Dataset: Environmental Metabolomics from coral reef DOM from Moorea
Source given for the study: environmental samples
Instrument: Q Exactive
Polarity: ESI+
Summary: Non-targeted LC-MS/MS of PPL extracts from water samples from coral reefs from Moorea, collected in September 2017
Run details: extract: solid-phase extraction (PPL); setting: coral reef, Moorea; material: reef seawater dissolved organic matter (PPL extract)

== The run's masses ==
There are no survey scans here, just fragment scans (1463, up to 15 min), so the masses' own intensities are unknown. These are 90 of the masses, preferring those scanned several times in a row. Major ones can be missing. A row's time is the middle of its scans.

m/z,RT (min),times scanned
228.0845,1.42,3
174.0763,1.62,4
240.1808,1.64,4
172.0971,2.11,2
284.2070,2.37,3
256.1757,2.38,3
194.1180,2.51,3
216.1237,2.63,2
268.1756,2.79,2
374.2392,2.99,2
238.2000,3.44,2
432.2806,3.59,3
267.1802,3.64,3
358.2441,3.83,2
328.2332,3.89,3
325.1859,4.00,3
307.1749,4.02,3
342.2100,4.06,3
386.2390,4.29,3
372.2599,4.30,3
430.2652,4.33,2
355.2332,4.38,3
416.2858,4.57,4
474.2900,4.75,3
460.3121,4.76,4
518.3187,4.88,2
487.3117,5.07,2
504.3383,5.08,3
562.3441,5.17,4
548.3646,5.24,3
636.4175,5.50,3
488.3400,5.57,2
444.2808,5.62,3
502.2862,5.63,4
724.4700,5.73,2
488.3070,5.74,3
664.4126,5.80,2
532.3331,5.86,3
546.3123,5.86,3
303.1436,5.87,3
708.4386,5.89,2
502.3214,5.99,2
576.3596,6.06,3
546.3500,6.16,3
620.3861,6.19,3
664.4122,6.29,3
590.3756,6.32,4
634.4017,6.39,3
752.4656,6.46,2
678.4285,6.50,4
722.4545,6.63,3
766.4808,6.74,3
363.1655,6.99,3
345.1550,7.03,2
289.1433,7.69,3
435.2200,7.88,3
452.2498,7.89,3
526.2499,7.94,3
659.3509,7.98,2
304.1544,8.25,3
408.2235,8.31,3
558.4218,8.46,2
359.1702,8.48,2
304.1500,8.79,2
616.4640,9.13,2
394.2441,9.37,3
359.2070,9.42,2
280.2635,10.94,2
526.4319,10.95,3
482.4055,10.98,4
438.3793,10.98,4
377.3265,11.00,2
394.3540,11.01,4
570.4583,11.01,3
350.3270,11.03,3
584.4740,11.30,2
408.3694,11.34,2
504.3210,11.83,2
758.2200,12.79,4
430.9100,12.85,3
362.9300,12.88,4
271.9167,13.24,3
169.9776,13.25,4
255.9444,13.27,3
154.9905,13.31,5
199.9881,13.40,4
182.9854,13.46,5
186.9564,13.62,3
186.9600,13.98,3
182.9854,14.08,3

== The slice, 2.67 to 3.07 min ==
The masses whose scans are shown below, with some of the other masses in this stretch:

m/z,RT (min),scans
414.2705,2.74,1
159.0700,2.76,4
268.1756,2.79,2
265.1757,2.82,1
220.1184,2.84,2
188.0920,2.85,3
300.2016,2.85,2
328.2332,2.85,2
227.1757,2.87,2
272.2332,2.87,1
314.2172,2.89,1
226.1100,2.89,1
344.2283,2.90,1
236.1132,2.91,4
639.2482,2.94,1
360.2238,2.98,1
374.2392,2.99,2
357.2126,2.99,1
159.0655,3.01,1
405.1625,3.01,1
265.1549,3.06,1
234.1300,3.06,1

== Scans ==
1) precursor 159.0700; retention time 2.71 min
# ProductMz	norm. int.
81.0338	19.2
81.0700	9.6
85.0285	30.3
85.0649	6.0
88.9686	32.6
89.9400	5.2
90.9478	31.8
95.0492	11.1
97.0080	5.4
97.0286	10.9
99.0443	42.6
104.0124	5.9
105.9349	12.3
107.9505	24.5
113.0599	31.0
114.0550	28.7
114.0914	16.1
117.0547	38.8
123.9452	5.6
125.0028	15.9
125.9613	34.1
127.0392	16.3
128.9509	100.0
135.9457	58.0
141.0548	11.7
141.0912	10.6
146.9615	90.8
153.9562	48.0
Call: Likely inorganic or metal-containing ion. A better scan would help confirm this. (p = 0.78)

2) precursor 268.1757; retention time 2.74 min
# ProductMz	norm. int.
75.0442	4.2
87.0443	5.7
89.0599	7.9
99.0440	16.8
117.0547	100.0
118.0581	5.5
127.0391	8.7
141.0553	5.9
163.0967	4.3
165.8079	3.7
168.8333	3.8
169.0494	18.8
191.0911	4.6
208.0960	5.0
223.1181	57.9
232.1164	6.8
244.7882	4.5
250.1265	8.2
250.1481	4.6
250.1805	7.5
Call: Precursor loses C2H7N to 223.1181. Assigned ions: 223.1181 C9H19O6+, 141.0553 C7H9O3+, 127.0391 C6H7O3+, 117.0547 C5H9O3+, 99.0440 C5H7O2+, 89.0599 C4H9O2+. Ion C11H26NO6+, likely [M+NH4]+ of C11H22O6; structure open. (p = 0.87)

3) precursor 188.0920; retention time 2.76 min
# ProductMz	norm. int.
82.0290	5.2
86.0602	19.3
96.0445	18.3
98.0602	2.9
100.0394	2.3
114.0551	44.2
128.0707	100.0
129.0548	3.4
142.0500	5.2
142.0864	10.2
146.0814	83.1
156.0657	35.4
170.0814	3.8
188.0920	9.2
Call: Assigned product ions: 156.0657 C7H10NO3+, 146.0814 C6H12NO3+, 128.0707 C6H10NO2+, 114.0551 C5H8NO2+, 96.0445 C5H6NO+, 86.0602 C4H8NO+. Ion formula C8H14NO4+; adduct and structure open. (p = 1.00)

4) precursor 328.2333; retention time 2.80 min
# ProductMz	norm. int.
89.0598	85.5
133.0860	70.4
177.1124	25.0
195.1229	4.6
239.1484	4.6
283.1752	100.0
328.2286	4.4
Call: Precursor loses C2H7N to 283.1752. Fragment formulas: 283.1752 C12H27O7+, 89.0598 C4H9O2+. [M+NH4]+ of C14H30O7; best candidate, uncertain: CCOCCOCCOCCOCCOCCOCCO. (p = 0.63). Class: Organooxygen compounds.
Structure candidates for C14H30O7 [M+NH4]+, most likely first:
- CCOCCOCCOCCOCCOCCOCCO: 63%
- not listed: 37%

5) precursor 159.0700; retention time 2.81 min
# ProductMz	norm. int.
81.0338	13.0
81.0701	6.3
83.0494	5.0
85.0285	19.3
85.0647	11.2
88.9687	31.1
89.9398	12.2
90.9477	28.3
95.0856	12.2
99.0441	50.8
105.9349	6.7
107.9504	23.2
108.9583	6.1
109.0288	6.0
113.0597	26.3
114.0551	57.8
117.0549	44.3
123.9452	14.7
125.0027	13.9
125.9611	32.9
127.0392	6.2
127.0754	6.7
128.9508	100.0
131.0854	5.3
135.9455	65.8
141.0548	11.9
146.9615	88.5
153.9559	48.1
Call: Likely inorganic or metal-containing ion. A better scan would help confirm this. (p = 0.78)

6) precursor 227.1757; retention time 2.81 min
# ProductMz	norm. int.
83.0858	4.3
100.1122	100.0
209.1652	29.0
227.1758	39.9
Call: Fragment formulas: 209.1652 C12H21N2O+, 100.1122 C6H14N+, 83.0858 C6H11+. Ion formula C12H23N2O2+; adduct and structure open. (p = 1.00)

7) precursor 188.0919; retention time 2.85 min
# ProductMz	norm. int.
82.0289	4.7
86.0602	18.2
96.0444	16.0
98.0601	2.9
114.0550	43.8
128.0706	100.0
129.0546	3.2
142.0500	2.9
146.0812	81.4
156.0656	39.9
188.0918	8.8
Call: Ion formula C8H14NO4+; adduct and structure open. (p = 1.00)

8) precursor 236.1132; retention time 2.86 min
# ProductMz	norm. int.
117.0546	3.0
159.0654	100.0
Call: [M+NH4]+ of C9H14O6, probably triacetin, CC(=O)OCC(COC(C)=O)OC(C)=O. (p = 0.81).
Structure candidates for C9H14O6 [M+NH4]+, most likely first:
- triacetin, CC(=O)OCC(COC(C)=O)OC(C)=O: 81%
- 1,1-diacetyloxypropan-2-yl acetate, CC(=O)OC(C)C(OC(C)=O)OC(C)=O: 4%
- not listed: 15%

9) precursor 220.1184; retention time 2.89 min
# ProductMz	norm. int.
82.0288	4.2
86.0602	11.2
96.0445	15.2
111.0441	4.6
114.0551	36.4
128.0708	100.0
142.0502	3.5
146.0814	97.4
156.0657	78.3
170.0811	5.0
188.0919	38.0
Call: Assigned product ions: 156.0657 C7H10NO3+, 146.0814 C6H12NO3+, 128.0708 C6H10NO2+. Ion C9H18NO5+, likely [M+H]+ of C9H17NO5; structure open. (p = 0.96) Class: Carboxylic acids and derivatives.

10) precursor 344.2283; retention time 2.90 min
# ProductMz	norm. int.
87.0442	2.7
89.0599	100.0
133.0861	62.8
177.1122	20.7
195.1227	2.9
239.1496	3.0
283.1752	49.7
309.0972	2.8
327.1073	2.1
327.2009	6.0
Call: Fragment formulas: 283.1752 C12H27O7+, 89.0599 C4H9O2+. Best structure, with high confidence: heptaethylene glycol, OCCOCCOCCOCCOCCOCCOCCO (C14H30O8, [M+NH4]+). (p = 0.93). Class: Organooxygen compounds.
Structure candidates for C14H30O8 [M+NH4]+, most likely first:
- heptaethylene glycol, OCCOCCOCCOCCOCCOCCOCCO: 93%
- not listed: 7%

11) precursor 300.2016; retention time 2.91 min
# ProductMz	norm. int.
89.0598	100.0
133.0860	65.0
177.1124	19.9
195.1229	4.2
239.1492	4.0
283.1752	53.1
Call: Peaks explained: 283.1752 C12H27O7+, 239.1492 C10H23O6+, 195.1229 C8H19O5+, 89.0598 C4H9O2+. Best structure, with high confidence: Hexaethylene glycol, OCCOCCOCCOCCOCCOCCO (C12H26O7, [M+NH4]+). (p = 0.95). Class: Organooxygen compounds.
Structure candidates for C12H26O7 [M+NH4]+, most likely first:
- Hexaethylene glycol, OCCOCCOCCOCCOCCOCCO: 95%
- not listed: 5%

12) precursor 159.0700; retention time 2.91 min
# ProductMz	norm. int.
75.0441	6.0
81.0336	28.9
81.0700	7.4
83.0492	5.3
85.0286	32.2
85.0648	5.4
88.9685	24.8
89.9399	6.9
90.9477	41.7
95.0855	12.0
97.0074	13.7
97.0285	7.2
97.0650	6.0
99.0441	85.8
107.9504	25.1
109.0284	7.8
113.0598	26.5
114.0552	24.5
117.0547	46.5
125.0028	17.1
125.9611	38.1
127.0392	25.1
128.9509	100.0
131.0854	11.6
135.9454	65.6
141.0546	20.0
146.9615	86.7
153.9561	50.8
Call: Likely inorganic or metal-containing ion. A better scan would help confirm this. (p = 0.78)

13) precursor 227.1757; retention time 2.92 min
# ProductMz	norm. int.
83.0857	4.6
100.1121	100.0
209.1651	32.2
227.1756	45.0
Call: Fragment formulas: 209.1651 C12H21N2O+, 100.1121 C6H14N+, 83.0857 C6H11+. Ion formula C12H23N2O2+; adduct and structure open. (p = 1.00)

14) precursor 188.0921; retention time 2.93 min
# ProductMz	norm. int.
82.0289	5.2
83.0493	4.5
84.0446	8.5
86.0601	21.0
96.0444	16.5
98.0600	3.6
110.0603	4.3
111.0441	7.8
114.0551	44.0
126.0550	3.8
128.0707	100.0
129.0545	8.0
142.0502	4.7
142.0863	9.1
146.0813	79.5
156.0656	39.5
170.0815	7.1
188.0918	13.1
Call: Fragments: 156.0656 C7H10NO3+, 146.0813 C6H12NO3+, 128.0707 C6H10NO2+, 114.0551 C5H8NO2+. Ion formula C8H14NO4+; adduct and structure open. (p = 1.00) Class: Organooxygen compounds.

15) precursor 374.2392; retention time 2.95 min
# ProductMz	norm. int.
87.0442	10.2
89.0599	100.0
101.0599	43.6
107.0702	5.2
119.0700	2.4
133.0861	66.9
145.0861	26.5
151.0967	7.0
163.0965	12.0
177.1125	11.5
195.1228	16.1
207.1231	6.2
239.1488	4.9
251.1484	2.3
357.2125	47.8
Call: Precursor loses NH3 to 357.2125. Fragment formulas: 357.2125 C15H33O9+, 145.0861 C7H13O3+, 101.0599 C5H9O2+, 89.0599 C4H9O2+. [M+NH4]+ of C15H32O9; a weak lead is 1,3-bis[2-[2-(2-hydroxyethoxy)ethoxy]ethoxy]propan-2-ol, OCCOCCOCCOCC(O)COCCOCCOCCO or something close to it. (p = 0.50). Class: Glycerolipids.
Structure candidates for C15H32O9 [M+NH4]+, most likely first:
- 1,3-bis[2-[2-(2-hydroxyethoxy)ethoxy]ethoxy]propan-2-ol, OCCOCCOCCOCC(O)COCCOCCOCCO: 32%
- OCCOCCOCC(COCCOCCO)OCCOCCO: 7%
- OCCOCCOCCOCCOCCOCCOCC(O)CO: 4%
- not listed: 57%

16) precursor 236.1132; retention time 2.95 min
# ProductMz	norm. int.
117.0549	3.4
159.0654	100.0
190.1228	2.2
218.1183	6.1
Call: [M+NH4]+ of C9H14O6, probably triacetin, CC(=O)OCC(COC(C)=O)OC(C)=O. (p = 0.82).
Structure candidates for C9H14O6 [M+NH4]+, most likely first:
- triacetin, CC(=O)OCC(COC(C)=O)OC(C)=O: 82%
- 1,1-diacetyloxypropan-2-yl acetate, CC(=O)OC(C)C(OC(C)=O)OC(C)=O: 4%
- not listed: 14%

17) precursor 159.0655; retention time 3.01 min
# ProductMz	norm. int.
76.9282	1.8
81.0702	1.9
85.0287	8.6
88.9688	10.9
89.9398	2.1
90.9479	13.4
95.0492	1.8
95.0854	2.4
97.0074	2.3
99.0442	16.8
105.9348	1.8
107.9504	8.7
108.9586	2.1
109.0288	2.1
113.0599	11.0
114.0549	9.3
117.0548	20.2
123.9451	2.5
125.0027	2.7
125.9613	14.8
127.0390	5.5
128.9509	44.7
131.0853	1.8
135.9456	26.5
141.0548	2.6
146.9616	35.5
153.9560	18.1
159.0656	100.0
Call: Precursor loses CH4O to 127.0390, C2H2O to 117.0548, CH2O2 to 113.0599, C2H4O2 to 99.0442. Assigned ions: 117.0548 C5H9O3+, 113.0599 C6H9O2+, 99.0442 C5H7O2+. Ion formula C7H11O4+; adduct and structure open. May be an in-source fragment.

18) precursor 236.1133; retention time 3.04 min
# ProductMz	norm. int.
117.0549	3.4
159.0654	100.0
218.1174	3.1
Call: Likely triacetin, CC(=O)OCC(COC(C)=O)OC(C)=O or a close isomer (C9H14O6, [M+NH4]+). (p = 0.80).
Structure candidates for C9H14O6 [M+NH4]+, most likely first:
- triacetin, CC(=O)OCC(COC(C)=O)OC(C)=O: 45%
- not listed: 55%

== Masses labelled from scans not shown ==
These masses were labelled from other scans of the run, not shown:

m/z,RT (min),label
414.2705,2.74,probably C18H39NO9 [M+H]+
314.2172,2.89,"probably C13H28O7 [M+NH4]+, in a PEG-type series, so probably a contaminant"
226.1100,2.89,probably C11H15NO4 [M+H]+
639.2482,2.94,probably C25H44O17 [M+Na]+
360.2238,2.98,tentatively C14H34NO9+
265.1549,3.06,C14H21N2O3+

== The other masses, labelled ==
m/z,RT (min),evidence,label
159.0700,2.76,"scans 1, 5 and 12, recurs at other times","probably an inorganic or metal-containing ion (perhaps background, or a peak's tail)"
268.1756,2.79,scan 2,probably C11H22O6 [M+NH4]+
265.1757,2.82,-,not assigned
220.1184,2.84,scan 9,probably C9H17NO5 [M+H]+
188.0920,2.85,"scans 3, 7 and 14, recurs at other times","C8H14NO4+ (perhaps background, or a peak's tail)"
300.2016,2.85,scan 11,"Hexaethylene glycol, C12H26O7 [M+NH4]+, usually a lab contaminant"
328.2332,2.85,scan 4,"tentatively CCOCCOCCOCCOCCOCCOCCO, C14H30O7 [M+NH4]+, usually a lab contaminant"
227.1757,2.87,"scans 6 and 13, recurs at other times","C12H23N2O2+ (perhaps background, or a peak's tail)"
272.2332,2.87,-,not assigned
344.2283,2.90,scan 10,"heptaethylene glycol, C14H30O8 [M+NH4]+, usually a lab contaminant"
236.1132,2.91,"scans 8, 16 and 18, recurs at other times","likely triacetin, C9H14O6 [M+NH4]+ (perhaps background, or a peak's tail)"
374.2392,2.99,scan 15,"tentatively 1,3-bis[2-[2-(2-hydroxyethoxy)ethoxy]ethoxy]propan-2-ol or an isomer, C15H32O9 [M+NH4]+, usually a lab contaminant"
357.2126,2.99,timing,"probably [M+H]+ of the molecule that gives 374.2392 (C15H32O9), usually a lab contaminant"
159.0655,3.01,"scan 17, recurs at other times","probably C7H11O4+ (perhaps background, or a peak's tail)"
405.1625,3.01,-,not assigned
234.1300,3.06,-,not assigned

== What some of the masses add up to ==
- At 2.99 min, 2 masses probably come from one molecule, tentatively 1,3-bis[2-[2-(2-hydroxyethoxy)ethoxy]ethoxy]propan-2-ol or an isomer (C15H32O9), usually a lab contaminant: 374.2392 [M+NH4]+ and 357.2126 [M+H]+.